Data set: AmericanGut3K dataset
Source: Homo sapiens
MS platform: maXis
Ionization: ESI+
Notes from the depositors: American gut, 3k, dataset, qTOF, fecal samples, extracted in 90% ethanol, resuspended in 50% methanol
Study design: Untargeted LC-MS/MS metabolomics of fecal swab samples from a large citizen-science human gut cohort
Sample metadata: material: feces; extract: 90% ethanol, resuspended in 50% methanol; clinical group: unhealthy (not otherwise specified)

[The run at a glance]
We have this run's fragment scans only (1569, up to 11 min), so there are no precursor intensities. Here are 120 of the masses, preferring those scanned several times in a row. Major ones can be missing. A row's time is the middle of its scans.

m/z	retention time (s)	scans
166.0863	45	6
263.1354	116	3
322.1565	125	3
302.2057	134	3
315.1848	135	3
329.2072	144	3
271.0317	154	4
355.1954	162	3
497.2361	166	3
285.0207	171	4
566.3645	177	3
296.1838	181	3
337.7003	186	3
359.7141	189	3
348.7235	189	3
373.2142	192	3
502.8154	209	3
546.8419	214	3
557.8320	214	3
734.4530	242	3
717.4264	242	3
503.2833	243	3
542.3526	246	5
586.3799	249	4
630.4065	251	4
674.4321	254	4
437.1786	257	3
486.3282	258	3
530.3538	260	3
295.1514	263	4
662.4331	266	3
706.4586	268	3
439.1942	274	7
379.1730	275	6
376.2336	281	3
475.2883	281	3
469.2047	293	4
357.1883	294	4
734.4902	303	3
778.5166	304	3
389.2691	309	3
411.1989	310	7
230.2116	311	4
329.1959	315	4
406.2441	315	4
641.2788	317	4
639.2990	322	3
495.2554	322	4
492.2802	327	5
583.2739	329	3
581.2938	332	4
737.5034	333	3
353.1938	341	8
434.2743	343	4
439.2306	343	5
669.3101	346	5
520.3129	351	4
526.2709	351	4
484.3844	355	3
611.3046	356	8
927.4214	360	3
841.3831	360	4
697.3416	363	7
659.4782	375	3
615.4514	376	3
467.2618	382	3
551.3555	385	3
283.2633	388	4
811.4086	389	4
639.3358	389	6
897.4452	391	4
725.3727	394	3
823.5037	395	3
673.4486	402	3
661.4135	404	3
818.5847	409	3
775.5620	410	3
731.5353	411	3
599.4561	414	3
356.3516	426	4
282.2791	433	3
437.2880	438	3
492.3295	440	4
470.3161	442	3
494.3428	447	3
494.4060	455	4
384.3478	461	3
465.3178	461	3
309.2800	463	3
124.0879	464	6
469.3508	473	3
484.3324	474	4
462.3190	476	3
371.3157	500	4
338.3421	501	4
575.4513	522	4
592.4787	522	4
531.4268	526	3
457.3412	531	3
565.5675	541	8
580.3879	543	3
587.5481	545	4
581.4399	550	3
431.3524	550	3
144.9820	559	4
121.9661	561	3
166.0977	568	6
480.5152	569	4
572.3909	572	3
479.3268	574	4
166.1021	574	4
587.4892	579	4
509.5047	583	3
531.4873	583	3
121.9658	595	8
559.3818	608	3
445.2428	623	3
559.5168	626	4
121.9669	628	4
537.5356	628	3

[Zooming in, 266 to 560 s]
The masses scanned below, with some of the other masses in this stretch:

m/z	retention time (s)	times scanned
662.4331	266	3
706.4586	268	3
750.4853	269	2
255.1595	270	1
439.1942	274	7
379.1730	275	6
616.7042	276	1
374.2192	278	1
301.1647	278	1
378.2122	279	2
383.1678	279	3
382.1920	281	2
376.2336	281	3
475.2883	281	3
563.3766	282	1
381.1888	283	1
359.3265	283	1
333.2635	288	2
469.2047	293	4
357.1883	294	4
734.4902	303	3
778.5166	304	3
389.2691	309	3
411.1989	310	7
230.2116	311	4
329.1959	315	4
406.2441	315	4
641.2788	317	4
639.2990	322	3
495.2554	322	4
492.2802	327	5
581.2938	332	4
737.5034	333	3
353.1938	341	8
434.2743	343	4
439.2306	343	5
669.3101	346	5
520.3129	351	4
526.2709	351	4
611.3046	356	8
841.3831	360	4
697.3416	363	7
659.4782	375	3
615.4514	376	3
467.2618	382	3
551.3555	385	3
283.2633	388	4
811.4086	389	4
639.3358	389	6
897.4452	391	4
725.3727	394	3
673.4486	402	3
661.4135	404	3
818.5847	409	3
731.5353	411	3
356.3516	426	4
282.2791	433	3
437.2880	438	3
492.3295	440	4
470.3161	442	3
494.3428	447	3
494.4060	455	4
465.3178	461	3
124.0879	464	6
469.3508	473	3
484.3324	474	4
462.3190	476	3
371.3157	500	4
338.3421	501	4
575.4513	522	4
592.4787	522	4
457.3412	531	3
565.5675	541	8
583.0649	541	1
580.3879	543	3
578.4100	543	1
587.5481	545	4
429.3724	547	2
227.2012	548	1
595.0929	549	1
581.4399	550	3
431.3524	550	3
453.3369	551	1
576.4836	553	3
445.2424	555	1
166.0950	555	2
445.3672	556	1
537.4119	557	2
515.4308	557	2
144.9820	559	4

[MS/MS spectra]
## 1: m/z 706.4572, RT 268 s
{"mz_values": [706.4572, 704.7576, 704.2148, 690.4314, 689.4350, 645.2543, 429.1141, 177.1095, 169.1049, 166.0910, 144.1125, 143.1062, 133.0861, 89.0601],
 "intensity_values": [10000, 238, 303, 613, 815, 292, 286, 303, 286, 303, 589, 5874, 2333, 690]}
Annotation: Ion formula probably C32H68NO15+.
Peak assignments:
706.4572 precursor
143.1062 C8H15O2+
89.0601 C4H9O2+

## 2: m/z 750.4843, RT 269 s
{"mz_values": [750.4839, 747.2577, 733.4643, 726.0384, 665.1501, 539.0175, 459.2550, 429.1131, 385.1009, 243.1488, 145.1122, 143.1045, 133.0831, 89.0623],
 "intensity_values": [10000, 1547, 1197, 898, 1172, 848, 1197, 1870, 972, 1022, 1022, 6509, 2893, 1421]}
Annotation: Ion formula probably C34H72NO16+. This scan alone may not settle the call. Some main peaks are unassigned, so the spectrum may be mixed.

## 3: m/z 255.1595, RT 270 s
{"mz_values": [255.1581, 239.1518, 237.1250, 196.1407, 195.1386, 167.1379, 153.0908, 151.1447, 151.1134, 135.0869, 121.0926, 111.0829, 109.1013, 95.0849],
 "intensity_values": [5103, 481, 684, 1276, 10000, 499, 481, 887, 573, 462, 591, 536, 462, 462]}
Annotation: Likely formula C14H22O4 ([M+H]+, ion C14H23O4+). This scan alone may not settle the call.
Peak assignments:
255.1581 precursor
195.1386 C12H19O2+
153.0908 C9H13O2+
109.1013 C8H13+
95.0849 C7H11+

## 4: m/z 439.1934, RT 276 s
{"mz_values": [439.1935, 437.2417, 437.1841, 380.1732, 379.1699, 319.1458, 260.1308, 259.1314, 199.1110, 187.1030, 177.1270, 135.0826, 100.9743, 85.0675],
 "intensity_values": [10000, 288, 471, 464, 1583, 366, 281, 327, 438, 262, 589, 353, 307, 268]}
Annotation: The ion is C20H32NaO9+. This scan alone may not settle the call.

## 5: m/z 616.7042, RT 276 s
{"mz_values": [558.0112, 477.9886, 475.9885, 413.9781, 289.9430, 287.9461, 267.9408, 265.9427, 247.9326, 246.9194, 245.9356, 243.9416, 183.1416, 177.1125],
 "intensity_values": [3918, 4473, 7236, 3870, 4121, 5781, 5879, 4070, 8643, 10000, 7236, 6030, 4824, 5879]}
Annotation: No confident formula. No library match.

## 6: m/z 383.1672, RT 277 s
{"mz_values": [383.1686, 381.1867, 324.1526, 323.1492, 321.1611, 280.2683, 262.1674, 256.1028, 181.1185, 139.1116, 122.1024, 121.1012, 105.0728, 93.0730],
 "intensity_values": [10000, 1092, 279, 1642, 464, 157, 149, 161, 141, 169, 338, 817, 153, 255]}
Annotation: Ion formula probably C17H28NaO8+.
Peak assignments:
383.1686 precursor
323.1492 C17H23O6+
181.1185 C9H18NaO2+
139.1116 C9H15O+
121.1012 C9H13+

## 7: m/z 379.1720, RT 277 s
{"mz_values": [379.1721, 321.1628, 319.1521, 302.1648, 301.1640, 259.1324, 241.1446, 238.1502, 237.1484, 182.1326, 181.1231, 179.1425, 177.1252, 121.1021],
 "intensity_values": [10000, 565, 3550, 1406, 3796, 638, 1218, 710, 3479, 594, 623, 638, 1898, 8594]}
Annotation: Ion formula probably C18H28NaO7+. This scan alone may not settle the call.
Peak assignments:
379.1721 precursor
319.1521 C16H24NaO5+
301.1640 C15H25O6+
259.1324 C16H19O3+
237.1484 C14H21O3+
179.1425 C12H19O+
177.1252 C10H18NaO+

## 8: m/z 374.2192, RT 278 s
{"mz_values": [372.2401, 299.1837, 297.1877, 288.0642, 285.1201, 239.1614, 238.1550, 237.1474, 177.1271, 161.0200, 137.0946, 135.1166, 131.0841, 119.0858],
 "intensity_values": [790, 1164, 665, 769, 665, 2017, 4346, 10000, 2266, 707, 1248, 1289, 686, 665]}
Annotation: Ion formula probably C18H32NO7+. This scan alone may not settle the call.
Peak assignments:
299.1837 C16H27O5+
238.1550 C14H22O3+•
237.1474 C14H21O3+
177.1271 C12H17O+
135.1166 C10H15+
119.0858 C9H11+

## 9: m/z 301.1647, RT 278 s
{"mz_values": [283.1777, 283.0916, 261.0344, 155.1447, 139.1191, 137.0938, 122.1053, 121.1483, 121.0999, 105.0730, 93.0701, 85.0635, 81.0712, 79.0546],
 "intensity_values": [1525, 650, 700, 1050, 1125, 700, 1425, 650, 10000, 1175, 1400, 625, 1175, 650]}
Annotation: Likely formula C15H24O6 ([M+H]+, ion C15H25O6+).
Peak assignments:
121.0999 C9H13+
93.0701 C7H9+
79.0546 C6H7+

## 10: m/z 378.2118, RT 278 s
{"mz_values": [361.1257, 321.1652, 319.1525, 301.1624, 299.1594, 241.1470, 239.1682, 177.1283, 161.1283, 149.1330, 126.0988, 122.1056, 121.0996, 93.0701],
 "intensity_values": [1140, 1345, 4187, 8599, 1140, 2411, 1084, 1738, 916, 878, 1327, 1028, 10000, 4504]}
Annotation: Ion formula probably C17H32NO8+. This scan alone may not settle the call.

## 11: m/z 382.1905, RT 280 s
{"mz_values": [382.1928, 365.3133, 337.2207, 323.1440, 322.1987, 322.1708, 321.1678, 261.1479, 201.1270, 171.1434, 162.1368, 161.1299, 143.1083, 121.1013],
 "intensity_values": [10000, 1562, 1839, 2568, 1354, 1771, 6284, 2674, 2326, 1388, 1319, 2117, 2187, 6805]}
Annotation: Ion formula probably C18H30NaO7+. The selected precursor is its M+1 isotope peak.

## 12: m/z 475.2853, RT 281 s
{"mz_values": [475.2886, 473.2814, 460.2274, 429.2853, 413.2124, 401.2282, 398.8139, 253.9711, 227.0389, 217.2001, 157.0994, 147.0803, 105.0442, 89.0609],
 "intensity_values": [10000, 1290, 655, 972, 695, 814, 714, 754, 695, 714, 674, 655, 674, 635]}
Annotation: Ion formula probably C28H43O4S+. This scan alone may not settle the call.

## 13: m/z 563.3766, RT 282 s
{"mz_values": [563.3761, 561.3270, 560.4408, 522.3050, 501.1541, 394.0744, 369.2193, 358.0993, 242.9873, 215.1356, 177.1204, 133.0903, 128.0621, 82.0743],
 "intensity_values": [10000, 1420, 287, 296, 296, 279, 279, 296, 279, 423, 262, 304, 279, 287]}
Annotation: The ion is C27H56NaO10+. Another ion of the same compound would help confirm this.

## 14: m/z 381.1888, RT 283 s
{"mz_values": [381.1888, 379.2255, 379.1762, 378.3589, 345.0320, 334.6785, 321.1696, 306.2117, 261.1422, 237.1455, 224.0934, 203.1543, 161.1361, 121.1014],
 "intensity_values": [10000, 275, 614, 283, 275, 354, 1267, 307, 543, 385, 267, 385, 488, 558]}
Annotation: The ion is C18H30NaO7+. This scan alone may not settle the call.

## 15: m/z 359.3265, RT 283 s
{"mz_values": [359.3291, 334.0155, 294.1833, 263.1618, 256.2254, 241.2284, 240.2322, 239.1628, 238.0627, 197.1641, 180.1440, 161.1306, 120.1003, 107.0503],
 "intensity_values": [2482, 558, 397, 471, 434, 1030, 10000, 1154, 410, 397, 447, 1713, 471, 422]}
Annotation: Tentatively CCCCCCCCCCCC(=O)NCCC[N+](C)(C)CC(O)CO or a related isomer (C20H43N2O3, [M]+). Likely class: Fatty Acyls. This scan alone may not settle the call.
Peak assignments:
359.3291 precursor
256.2254 C15H30NO2+
241.2284 C14H29N2O+
240.2322 C15H30NO+

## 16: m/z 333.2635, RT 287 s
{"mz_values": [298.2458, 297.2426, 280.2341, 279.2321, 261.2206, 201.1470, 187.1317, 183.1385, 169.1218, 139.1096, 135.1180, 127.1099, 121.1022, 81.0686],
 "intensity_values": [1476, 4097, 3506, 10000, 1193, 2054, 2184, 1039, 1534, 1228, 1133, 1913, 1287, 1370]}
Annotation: Likely formula C18H36O5 ([M+H]+, ion C18H37O5+). This scan alone may not settle the call.
Candidates for C18H36O5 [M+H]+, with the chance of each:
Isophloionolic acid, O=C(O)CCCCCCCC(O)C(O)CCCCCCCCO, p=0.13
9,10,13-trihydroxystearic acid, CCCCCC(O)CCC(O)C(O)CCCCCCCC(=O)O, p=0.05
9,10,12-trihydroxyoctadecanoic acid, CCCCCCC(O)CC(O)C(O)CCCCCCCC(=O)O, p=0.04
not listed, p=0.78
Peak assignments:
297.2426 C18H33O3+
279.2321 C18H31O2+
261.2206 C18H29O+
201.1470 C11H21O3+
187.1317 C10H19O3+
183.1385 C11H19O2+
169.1218 C10H17O2+

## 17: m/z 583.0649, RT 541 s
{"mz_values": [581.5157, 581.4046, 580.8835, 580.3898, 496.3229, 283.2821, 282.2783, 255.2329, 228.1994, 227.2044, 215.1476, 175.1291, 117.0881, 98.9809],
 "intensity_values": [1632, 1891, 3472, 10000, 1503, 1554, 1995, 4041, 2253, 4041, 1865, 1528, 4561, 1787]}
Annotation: No confident formula. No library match.

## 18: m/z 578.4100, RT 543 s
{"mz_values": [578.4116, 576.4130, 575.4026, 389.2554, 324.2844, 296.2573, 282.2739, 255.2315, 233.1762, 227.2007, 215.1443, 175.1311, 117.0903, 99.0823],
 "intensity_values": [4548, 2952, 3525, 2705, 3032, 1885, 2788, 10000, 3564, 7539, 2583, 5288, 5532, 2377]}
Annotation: No confident formula. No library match.

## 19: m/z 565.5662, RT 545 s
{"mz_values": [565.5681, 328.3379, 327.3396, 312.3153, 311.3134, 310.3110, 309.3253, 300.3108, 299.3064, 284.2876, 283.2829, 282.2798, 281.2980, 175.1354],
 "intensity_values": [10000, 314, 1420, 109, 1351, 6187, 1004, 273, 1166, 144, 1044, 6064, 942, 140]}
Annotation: [M+H]+ of C36H72N2O2; probably N-[2-(hexadecanoylamino)ethyl]octadecanamide, CCCCCCCCCCCCCCCCCC(=O)NCCNC(=O)CCCCCCCCCCCCCCC or a near isomer. This scan alone may not settle the call.
Peak assignments:
565.5681 precursor
310.3110 C20H40NO+
309.3253 C20H41N2+
299.3064 C18H39N2O+
282.2798 C18H36NO+

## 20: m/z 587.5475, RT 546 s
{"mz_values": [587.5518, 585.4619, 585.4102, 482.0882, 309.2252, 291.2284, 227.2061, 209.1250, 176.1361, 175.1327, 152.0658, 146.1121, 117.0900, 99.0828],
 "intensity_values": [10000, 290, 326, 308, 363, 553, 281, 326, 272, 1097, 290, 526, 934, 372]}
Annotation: Elutes with scan 19, and the two masses fit one molecule, C36H72N2O2, as [M+H]+ there and [M+Na]+ here. The ion is then C36H72N2NaO2+.

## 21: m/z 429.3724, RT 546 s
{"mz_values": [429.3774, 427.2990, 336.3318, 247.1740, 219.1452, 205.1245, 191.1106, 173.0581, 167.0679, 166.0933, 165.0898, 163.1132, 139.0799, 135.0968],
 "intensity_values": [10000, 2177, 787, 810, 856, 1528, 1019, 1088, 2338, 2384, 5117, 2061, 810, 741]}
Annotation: No confident formula. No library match.

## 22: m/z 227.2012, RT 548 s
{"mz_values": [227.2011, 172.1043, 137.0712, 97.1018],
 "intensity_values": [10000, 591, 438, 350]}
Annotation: Ion formula probably C14H27O2+. This scan alone may not settle the call.

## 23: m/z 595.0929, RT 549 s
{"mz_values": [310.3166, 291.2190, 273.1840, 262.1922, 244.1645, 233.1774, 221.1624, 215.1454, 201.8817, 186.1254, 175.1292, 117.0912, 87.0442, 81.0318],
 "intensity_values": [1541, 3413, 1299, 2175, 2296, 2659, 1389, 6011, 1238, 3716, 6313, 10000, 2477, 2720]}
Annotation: Low-mass fragments fit 117.0912 C6H13O2+, 87.0442 C4H7O2+. No confident formula. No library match.

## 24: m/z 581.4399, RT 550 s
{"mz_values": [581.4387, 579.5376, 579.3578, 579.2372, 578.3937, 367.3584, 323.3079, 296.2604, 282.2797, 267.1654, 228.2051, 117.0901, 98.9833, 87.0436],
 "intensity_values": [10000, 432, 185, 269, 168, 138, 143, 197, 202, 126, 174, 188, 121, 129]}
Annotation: Ion formula probably C32H62NaO7+. This scan alone may not settle the call.

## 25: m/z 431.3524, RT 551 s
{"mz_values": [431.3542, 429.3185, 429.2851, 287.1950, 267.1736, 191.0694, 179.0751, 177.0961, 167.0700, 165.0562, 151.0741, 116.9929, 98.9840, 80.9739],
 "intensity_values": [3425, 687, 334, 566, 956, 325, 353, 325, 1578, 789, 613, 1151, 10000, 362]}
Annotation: Ion formula probably C28H47O3+. This scan alone may not settle the call. Some main peaks are unassigned, so the spectrum may be mixed.

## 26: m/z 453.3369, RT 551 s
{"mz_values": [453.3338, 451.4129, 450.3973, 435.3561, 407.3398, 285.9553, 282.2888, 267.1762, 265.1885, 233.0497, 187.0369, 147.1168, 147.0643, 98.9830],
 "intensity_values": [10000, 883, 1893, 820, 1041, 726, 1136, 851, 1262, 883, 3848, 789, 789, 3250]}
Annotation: The ion is C30H45O3+. This scan alone may not settle the call. Some main peaks are unassigned, so the spectrum may be mixed.

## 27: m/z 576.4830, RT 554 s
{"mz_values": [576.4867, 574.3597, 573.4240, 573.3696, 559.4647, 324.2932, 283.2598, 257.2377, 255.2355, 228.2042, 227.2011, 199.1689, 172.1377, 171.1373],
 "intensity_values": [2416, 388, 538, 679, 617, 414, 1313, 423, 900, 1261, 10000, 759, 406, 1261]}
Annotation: Ion formula probably C32H66NO7+. This scan alone may not settle the call.
Peak assignments:
576.4867 precursor
227.2011 C14H27O2+
199.1689 C12H23O2+
171.1373 C10H19O2+

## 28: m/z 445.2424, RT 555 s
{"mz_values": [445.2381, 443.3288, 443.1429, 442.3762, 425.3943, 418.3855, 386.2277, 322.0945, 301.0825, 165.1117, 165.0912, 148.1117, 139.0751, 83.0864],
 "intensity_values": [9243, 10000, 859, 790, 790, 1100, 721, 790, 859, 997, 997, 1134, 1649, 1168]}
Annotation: Low-mass fragments fit 148.1117 C10H14N+, 83.0864 C6H11+. No confident formula. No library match.

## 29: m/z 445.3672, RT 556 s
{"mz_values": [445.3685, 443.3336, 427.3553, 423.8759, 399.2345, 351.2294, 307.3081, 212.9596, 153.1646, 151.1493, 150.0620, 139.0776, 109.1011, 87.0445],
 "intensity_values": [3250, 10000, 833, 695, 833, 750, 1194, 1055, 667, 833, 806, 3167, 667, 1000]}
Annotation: Ion formula probably C29H49O3+. This scan alone may not settle the call. Some main peaks are unassigned, so the spectrum may be mixed.

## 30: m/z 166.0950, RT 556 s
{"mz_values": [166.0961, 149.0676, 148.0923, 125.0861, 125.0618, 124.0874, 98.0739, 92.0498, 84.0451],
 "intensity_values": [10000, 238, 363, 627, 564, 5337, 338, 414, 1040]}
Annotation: Likely formula C8H11N3O ([M+H]+, ion C8H12N3O+).
Candidates for C8H11N3O [M+H]+, with the chance of each:
CC(=O)Nc1ccc(C)c(N)n1 (in silico), p=0.08
CC(=O)Nc1cc(C)cc(N)n1 (in silico), p=0.04
CC(=O)Nc1nc(N)ccc1C (in silico), p=0.03
not listed, p=0.85
Peak assignments:
166.0961 precursor
124.0874 C6H10N3+
92.0498 C6H6N+
84.0451 C4H6NO+

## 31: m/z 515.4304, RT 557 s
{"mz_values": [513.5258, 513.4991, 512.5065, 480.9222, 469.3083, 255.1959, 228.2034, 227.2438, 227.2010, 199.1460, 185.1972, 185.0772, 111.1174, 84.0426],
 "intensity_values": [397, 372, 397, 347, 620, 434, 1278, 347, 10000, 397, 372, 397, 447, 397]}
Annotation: Likely formula C30H58O6 ([M+H]+, ion C30H59O6+). This scan alone may not settle the call.
Candidates for C30H58O6 [M+H]+, with the chance of each:
2-[2-(2-dodecanoyloxyethoxy)ethoxy]ethyl dodecanoate, CCCCCCCCCCCC(=O)OCCOCCOCCOC(=O)CCCCCCCCCCC, p=0.41
not listed, p=0.59
Peak assignments:
255.1959 C15H27O3+
227.2010 C14H27O2+
111.1174 C8H15+

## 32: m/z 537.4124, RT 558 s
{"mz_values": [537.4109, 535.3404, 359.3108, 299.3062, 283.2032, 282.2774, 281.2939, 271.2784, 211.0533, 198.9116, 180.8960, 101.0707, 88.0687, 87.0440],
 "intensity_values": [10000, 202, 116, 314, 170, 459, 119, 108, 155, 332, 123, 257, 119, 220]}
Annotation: Comes out with scan 31, and the two masses fit one molecule, C30H58O6, as [M+H]+ there and [M+Na]+ here. The ion is then C30H58NaO6+.

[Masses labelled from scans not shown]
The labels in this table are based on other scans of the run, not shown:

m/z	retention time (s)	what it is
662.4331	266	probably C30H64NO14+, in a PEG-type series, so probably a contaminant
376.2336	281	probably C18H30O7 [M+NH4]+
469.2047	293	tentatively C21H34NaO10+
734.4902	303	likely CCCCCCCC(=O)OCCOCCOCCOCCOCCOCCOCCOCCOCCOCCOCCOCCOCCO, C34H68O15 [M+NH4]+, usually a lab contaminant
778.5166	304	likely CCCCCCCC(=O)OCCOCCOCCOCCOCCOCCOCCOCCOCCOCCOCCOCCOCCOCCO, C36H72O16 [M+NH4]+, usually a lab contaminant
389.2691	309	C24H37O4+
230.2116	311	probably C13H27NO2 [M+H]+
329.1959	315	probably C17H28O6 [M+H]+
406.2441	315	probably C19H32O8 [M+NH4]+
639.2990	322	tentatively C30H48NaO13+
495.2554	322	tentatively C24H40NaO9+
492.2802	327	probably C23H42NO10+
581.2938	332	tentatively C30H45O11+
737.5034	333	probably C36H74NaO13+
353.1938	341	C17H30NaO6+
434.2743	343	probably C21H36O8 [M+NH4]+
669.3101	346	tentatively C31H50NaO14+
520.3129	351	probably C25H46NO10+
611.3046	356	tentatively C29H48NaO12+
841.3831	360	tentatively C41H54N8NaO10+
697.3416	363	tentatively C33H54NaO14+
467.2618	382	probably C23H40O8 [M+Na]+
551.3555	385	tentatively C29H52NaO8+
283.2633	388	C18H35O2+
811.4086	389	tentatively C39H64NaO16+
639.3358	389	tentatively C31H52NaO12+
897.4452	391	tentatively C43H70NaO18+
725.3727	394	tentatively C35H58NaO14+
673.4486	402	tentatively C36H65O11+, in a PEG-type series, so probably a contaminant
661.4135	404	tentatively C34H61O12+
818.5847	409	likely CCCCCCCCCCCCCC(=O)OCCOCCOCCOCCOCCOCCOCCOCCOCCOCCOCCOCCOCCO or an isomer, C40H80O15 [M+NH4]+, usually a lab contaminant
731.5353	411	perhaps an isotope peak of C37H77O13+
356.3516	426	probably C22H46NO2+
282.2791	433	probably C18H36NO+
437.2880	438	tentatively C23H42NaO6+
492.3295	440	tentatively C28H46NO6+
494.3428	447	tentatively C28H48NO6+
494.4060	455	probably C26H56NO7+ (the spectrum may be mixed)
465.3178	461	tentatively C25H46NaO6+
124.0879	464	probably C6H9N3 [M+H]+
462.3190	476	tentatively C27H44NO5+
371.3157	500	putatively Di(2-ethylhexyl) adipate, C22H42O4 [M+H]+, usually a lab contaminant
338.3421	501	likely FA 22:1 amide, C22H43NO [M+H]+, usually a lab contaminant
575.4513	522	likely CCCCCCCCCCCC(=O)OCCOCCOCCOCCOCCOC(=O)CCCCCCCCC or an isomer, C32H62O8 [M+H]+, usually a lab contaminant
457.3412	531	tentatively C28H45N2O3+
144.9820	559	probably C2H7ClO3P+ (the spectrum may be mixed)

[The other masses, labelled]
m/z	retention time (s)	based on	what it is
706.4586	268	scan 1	tentatively C32H68NO15+, in a PEG-type series, so probably a contaminant
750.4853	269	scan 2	tentatively C34H72NO16+ (the spectrum may be mixed), in a PEG-type series, so probably a contaminant
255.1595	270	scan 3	probably C14H22O4 [M+H]+
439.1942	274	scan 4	probably C20H32NaO9+
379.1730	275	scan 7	tentatively C18H28NaO7+
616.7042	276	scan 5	unknown
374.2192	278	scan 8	tentatively C18H32NO7+
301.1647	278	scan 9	probably C15H24O6 [M+H]+
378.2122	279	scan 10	tentatively C17H32NO8+
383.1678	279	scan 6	tentatively C17H28NaO8+
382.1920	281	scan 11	perhaps an isotope peak of C18H30NaO7+
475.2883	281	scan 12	tentatively C28H43O4S+
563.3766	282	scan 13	probably C27H56NaO10+
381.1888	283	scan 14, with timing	probably [M+Na]+ of the molecule that gives 376.2336 (C18H30O7)
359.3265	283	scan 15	tentatively CCCCCCCCCCCC(=O)NCCC[N+](C)(C)CC(O)CO or an isomer, C20H43N2O3 [M]+, usually a lab contaminant
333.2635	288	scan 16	probably C18H36O5 [M+H]+
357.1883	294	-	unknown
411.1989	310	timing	probably [M+Na]+ of the molecule that gives 406.2441 (C19H32O8)
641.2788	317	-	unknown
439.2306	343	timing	probably [M+Na]+ of the molecule that gives 434.2743 (C21H36O8)
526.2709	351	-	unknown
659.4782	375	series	likely a PEG-type polymer or detergent, in a series with steps of C2H4O
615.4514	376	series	likely a PEG-type polymer or detergent, in a series with steps of C2H4O
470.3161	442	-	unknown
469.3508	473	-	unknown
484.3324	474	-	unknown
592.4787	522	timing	probably [M+NH4]+ of the molecule that gives 575.4513 (C32H62O8), usually a lab contaminant
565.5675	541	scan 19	likely N-[2-(hexadecanoylamino)ethyl]octadecanamide or an isomer, C36H72N2O2 [M+H]+, usually a lab contaminant
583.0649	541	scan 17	unknown
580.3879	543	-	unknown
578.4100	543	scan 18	unknown
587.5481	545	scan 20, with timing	probably [M+Na]+ of the molecule that gives 565.5675 (likely N-[2-(hexadecanoylamino)ethyl]octadecanamide or an isomer), usually a lab contaminant
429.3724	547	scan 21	unknown
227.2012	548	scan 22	tentatively C14H27O2+
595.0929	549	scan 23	unknown
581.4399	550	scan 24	tentatively C32H62NaO7+
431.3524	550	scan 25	tentatively C28H47O3+ (the spectrum may be mixed)
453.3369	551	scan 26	probably C30H45O3+ (the spectrum may be mixed)
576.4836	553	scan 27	tentatively C32H66NO7+
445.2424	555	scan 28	unknown
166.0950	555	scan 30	probably C8H11N3O [M+H]+
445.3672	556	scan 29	tentatively C29H49O3+ (the spectrum may be mixed)
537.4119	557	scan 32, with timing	probably [M+Na]+ of the molecule that gives 515.4308 (C30H58O6)
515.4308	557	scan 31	probably C30H58O6 [M+H]+

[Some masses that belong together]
- At 281 s, 2 masses probably come from one molecule, C18H30O7: 376.2336 [M+NH4]+ and 381.1888 [M+Na]+.
- At 315 s, 2 masses probably come from one molecule, C19H32O8: 406.2441 [M+NH4]+ and 411.1989 [M+Na]+.
- At 343 s, 2 masses probably come from one molecule, C21H36O8: 434.2743 [M+NH4]+ and 439.2306 [M+Na]+.
- At 522 s, 2 masses probably come from one molecule, likely CCCCCCCCCCCC(=O)OCCOCCOCCOCCOCCOC(=O)CCCCCCCCC or an isomer (C32H62O8), usually a lab contaminant: 575.4513 [M+H]+ and 592.4787 [M+NH4]+.
- At 541 s, 2 masses probably come from one molecule, likely N-[2-(hexadecanoylamino)ethyl]octadecanamide or an isomer (C36H72N2O2), usually a lab contaminant: 565.5675 [M+H]+ and 587.5481 [M+Na]+.
- At 557 s, 2 masses probably come from one molecule, C30H58O6: 515.4308 [M+H]+ and 537.4119 [M+Na]+.